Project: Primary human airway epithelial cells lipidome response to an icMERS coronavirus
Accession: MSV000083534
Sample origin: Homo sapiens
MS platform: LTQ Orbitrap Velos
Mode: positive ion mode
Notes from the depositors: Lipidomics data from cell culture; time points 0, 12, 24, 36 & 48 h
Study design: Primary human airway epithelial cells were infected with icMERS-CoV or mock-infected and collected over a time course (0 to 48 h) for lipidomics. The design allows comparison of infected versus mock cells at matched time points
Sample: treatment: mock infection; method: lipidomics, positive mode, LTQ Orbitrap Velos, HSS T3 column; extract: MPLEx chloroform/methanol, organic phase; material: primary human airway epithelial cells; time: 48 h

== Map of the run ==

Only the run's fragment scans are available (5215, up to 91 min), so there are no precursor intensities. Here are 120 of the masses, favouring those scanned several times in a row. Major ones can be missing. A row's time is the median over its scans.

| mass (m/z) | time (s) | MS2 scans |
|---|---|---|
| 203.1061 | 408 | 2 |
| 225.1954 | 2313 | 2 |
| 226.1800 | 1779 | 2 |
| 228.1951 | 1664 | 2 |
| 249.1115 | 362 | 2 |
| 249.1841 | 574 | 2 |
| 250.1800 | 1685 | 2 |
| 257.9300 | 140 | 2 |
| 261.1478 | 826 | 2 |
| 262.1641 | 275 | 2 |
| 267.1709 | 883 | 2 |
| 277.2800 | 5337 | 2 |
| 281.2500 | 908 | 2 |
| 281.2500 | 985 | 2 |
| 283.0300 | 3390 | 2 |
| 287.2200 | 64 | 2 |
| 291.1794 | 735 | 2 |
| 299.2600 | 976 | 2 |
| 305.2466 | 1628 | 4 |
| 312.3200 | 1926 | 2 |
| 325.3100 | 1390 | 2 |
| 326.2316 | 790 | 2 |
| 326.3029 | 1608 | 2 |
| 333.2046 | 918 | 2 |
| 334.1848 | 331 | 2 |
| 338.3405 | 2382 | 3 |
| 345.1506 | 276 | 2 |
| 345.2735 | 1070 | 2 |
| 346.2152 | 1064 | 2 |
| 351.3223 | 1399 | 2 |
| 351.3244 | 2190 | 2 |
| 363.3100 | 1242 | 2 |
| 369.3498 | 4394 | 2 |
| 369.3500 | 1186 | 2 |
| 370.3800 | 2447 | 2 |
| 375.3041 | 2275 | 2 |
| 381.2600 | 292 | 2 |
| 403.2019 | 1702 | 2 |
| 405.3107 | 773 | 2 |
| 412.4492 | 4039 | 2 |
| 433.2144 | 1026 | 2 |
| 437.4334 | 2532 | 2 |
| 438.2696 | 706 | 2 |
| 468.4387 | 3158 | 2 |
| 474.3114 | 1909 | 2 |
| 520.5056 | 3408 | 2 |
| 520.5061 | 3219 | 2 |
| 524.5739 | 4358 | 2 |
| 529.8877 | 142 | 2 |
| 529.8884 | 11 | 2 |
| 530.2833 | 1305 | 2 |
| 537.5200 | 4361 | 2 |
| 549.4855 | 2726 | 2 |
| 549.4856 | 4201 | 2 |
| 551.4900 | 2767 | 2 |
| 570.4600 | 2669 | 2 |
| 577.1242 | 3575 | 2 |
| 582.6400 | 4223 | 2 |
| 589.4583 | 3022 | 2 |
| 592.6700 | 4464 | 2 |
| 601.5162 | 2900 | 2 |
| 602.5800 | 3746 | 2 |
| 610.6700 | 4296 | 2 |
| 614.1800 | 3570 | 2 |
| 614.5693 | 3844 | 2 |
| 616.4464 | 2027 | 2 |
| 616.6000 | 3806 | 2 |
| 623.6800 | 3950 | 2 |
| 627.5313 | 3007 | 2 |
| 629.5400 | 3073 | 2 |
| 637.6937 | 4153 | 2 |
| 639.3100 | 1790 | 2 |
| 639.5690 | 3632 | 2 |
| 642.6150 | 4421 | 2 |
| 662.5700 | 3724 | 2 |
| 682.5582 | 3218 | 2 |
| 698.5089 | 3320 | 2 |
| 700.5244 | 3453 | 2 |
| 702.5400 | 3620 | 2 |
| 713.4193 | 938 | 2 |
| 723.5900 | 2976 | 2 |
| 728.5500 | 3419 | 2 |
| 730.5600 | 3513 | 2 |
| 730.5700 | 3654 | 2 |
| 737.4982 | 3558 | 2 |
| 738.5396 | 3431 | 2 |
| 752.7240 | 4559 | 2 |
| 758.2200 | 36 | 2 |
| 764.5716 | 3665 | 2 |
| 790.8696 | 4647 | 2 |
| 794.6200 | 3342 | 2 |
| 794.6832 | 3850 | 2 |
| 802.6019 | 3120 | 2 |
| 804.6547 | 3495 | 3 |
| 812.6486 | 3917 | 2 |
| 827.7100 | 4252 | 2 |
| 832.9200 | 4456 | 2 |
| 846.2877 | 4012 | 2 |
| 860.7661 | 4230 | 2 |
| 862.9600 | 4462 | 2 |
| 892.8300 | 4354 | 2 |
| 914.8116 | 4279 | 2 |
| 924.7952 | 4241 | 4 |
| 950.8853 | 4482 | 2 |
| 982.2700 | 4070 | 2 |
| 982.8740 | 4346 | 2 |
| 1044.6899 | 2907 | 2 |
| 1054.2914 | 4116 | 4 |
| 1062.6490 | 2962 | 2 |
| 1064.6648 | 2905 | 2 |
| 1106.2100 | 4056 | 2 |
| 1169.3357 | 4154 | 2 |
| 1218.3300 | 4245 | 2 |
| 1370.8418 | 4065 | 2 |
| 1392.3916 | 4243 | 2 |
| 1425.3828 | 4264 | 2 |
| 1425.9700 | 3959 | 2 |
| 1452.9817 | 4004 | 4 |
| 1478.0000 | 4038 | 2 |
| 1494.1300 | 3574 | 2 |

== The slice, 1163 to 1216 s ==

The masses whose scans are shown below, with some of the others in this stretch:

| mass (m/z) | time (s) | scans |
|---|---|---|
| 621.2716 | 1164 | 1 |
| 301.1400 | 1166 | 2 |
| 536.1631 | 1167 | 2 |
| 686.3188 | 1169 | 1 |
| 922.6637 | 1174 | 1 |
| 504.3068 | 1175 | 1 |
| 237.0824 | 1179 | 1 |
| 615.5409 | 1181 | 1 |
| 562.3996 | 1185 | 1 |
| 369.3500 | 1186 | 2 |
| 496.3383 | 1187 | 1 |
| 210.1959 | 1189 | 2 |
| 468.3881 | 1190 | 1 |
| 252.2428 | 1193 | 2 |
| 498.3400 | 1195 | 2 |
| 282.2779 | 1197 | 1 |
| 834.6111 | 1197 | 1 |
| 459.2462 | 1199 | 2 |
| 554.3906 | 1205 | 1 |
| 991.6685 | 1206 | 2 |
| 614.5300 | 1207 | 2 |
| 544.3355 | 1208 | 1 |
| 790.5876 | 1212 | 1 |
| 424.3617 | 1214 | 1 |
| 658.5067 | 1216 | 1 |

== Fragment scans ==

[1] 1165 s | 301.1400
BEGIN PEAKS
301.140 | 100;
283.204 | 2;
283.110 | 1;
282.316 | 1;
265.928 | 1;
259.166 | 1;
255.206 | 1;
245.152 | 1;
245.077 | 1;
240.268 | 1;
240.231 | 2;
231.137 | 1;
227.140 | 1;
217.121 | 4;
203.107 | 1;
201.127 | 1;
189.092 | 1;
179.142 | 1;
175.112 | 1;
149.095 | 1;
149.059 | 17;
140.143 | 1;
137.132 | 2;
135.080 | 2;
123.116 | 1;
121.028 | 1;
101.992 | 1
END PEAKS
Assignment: C16H22NaO4+; most likely C16H22O4 as [M+Na]+. No structure assigned. (p = 0.75).
Annotated peaks:
- 121.028 C7H5O2+
- 135.080 C9H11O+
- 137.132 C10H17+
- 149.059 C9H9O2+
- 149.095 C10H13O+
- 175.112 C12H15O+
- 201.127 C14H17O+
- 217.121 C14H17O2+ (loss of C2H5NaO2)
- 227.140 C14H20NaO+ (loss of C2H2O3)
- 231.137 C15H19O2+ (loss of CH3NaO2)
- 245.077 C12H14NaO4+ (loss of C4H8)
- 245.152 C14H22NaO2+ (loss of C2O2)
- 301.140 C16H22NaO4+ precursor
Chance of each structure for C16H22O4 [M+Na]+:
- Dibutyl phthalate, CCCCOC(=O)c1ccccc1C(=O)OCCCC: 0.06
- Dibutyl terephthalate, CCCCOC(=O)c1ccc(C(=O)OCCCC)cc1: 0.05
- other: 0.89

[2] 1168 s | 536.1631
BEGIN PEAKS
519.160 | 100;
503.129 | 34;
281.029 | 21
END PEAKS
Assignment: Likely siloxane background ion. A better scan would help confirm this. (p = 0.93)

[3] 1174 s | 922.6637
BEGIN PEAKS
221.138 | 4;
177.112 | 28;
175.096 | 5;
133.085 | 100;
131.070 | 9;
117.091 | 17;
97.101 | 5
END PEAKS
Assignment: Best ion formula, uncertain: C45H96NO17+. (p = 0.66).
Annotated peaks:
- 97.101 C7H13+
- 117.091 C6H13O2+
- 131.070 C6H11O3+
- 133.085 C6H13O3+
- 175.096 C8H15O4+
- 177.112 C8H17O4+
Chance of each structure for C45H92O17 [M+NH4]+:
- CCCCCCCCCCCCCOCCOCCOCCOCCOCCOCCOCCOCCOCCOCCOCCOCCOCCOCCOCCOCCO: 0.42
- CC(C)CCCCCCCCCCOCCOCCOCCOCCOCCOCCOCCOCCOCCOCCOCCOCCOCCOCCOCCOCCO: 0.06
- other: 0.52

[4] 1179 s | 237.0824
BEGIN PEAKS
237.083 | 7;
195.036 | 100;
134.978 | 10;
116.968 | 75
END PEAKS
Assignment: Likely inorganic or metal-containing ion. (p = 0.93)

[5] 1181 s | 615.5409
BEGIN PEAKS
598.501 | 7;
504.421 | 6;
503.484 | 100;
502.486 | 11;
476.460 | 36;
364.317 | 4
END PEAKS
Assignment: Likely inorganic or metal-containing ion. A better scan would help confirm this. (p = 0.78)

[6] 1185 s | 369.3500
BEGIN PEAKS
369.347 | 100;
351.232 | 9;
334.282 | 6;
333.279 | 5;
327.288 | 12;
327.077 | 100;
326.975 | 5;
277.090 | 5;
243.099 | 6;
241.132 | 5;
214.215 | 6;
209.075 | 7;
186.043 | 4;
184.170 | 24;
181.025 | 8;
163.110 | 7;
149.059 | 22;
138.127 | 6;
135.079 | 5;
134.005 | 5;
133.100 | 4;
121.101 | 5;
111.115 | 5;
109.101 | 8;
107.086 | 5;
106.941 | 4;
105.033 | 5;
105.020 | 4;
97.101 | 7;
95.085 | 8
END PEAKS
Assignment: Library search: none. No formula scored well. Fragments with one fitting formula: 138.127 C9H16N+, 109.101 C8H13+, 97.101 C7H13+, 95.085 C7H11+.

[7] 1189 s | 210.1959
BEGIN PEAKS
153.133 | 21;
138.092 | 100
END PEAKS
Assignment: The ion is C12H24N3+. A better scan would help confirm this. Much of the strong signal is not assigned to this ion.

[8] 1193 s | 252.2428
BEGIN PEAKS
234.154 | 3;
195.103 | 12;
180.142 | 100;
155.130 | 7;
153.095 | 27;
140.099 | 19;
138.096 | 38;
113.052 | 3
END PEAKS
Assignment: The ion is C15H30N3+. A better scan would help confirm this. Much of the strong signal is not assigned to this ion.

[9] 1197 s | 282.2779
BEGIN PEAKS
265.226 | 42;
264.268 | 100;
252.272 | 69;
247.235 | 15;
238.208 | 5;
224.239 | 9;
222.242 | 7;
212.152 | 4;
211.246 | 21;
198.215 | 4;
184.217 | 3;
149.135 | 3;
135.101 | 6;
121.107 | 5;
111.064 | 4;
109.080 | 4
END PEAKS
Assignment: The ion is C18H36NO+. Much of the strong signal is not assigned to this ion.

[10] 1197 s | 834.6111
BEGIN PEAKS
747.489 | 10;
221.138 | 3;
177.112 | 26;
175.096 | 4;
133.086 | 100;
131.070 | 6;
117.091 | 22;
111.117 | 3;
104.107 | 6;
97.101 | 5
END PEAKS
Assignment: C41H88NO15+; most likely C41H84O15 as [M+NH4]+. No structure assigned. (p = 0.75).
Annotated peaks:
- 97.101 C7H13+
- 117.091 C6H13O2+
- 131.070 C6H11O3+
- 133.086 C6H13O3+
- 177.112 C8H17O4+

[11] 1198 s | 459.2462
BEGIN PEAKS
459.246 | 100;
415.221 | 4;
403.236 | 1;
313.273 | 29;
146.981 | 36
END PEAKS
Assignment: [M+Na]+ of C21H41O7P; a weak lead is C=COP(=O)(O)OCC(O)COC(=O)CCCCCCCCCCCCCCC or something close to it. (p = 0.51). Class: Glycerophospholipids.
Annotated peaks:
- 146.981 C2H5NaO4P+
- 313.273 C19H37O3+
- 415.221 C19H37NaO6P+ (loss of C2H4O)
- 459.246 C21H41NaO7P+ precursor
Chance of each structure for C21H41O7P [M+Na]+:
- C=COP(=O)(O)OCC(O)COC(=O)CCCCCCCCCCCCCCC: 0.25
- CCCCCCCCCCCCCCCC(=O)OCC(O)COP1(=O)OCCO1 (in silico): 0.10
- other: 0.65

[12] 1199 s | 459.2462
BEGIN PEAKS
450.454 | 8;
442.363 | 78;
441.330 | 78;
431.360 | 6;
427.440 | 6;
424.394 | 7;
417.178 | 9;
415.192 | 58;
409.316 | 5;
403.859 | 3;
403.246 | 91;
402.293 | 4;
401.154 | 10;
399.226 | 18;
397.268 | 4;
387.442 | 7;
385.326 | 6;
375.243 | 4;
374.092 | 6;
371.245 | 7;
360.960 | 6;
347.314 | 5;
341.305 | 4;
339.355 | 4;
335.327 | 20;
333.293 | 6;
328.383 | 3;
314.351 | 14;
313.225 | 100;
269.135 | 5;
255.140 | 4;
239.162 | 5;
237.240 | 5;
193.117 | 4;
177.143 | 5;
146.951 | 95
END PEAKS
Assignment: Best ion formula, uncertain: C21H41NaO7P+. A better scan would help confirm this.

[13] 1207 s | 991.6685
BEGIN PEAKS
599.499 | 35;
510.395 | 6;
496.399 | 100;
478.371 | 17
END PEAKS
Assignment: The ion is C48H101N2O14P2+. A better scan would help confirm this. (p = 0.97).
Annotated peaks:
- 496.399 C29H54NO5+
- 599.499 C34H67N2O6+

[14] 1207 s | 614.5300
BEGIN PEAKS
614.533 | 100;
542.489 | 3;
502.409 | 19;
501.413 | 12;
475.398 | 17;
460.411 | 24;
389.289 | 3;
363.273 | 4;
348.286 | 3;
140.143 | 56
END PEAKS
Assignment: Likely inorganic or metal-containing ion. A better scan would help confirm this. (p = 0.78)

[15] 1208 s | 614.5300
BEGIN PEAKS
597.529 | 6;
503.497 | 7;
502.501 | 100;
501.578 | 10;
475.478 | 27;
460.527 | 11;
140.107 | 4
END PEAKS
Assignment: Likely inorganic or metal-containing ion. (p = 0.80)

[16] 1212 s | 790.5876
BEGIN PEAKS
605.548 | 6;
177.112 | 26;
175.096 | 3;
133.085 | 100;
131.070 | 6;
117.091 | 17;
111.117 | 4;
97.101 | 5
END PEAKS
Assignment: C39H84NO14+; most likely C39H80O14 as [M+NH4]+. No structure assigned. (p = 0.82). Class: Organooxygen compounds.
Annotated peaks:
- 97.101 C7H13+
- 111.117 C8H15+
- 117.091 C6H13O2+
- 131.070 C6H11O3+
- 133.085 C6H13O3+
- 177.112 C8H17O4+
Chance of each structure for C39H80O14 [M+NH4]+:
- CCCCCCCCCCCCCOCCOCCOCCOCCOCCOCCOCCOCCOCCOCCOCCOCCOCCO: 0.29
- CC(C)CCCCCCCCCCOCCOCCOCCOCCOCCOCCOCCOCCOCCOCCOCCOCCOCCO: 0.11
- other: 0.60

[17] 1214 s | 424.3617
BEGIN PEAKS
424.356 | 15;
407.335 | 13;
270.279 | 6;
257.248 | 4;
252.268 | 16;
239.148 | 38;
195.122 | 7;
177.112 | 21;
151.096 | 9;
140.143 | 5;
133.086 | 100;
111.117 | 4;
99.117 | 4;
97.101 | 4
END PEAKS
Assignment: Likely Laureth-5, CCCCCCCCCCCCOCCOCCOCCOCCOCCO or a close isomer (C22H46O6, [M+NH4]+). (p = 0.77). Class: Organooxygen compounds.
Annotated peaks:
- 97.101 C7H13+
- 111.117 C8H15+
- 151.096 C6H15O4+
- 195.122 C8H19O5+
- 239.148 C10H23O6+
- 407.335 C22H47O6+ (loss of NH3)

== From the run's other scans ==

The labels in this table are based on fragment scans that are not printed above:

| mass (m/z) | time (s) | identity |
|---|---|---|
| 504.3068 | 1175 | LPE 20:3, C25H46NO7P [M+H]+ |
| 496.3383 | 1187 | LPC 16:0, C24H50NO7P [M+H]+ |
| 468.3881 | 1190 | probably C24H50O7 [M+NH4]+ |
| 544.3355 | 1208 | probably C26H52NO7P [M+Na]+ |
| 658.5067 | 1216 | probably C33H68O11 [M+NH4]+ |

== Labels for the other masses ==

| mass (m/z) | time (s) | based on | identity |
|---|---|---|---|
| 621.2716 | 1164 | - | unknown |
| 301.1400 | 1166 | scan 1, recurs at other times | probably C16H22O4 [M+Na]+ (perhaps background, or a peak's tail) |
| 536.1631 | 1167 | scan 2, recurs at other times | probably a siloxane background ion (perhaps background, or a peak's tail) |
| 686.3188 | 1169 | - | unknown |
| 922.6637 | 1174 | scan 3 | tentatively C45H96NO17+ |
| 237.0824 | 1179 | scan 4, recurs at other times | probably an inorganic or metal-containing ion (perhaps background, or a peak's tail) |
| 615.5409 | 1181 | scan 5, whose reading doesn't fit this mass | unknown |
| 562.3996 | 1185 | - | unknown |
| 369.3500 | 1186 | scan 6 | unknown |
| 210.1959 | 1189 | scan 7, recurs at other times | probably C12H24N3+ (the spectrum may be mixed) (perhaps background, or a peak's tail) |
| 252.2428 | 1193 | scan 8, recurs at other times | probably C15H30N3+ (the spectrum may be mixed) (perhaps background, or a peak's tail) |
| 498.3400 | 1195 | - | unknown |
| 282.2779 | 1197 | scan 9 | probably C18H36NO+ (the spectrum may be mixed) |
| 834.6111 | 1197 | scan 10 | probably C41H84O15 [M+NH4]+ |
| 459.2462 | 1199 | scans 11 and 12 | tentatively C=COP(=O)(O)OCC(O)COC(=O)CCCCCCCCCCCCCCC or an isomer, C21H41O7P [M+Na]+ |
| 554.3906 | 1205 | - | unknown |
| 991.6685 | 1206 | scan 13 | probably C48H101N2O14P2+ |
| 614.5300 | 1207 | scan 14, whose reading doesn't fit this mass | unknown |
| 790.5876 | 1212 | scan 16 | probably C39H80O14 [M+NH4]+ |
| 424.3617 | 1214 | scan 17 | likely Laureth-5 or an isomer, C22H46O6 [M+NH4]+, usually a lab contaminant |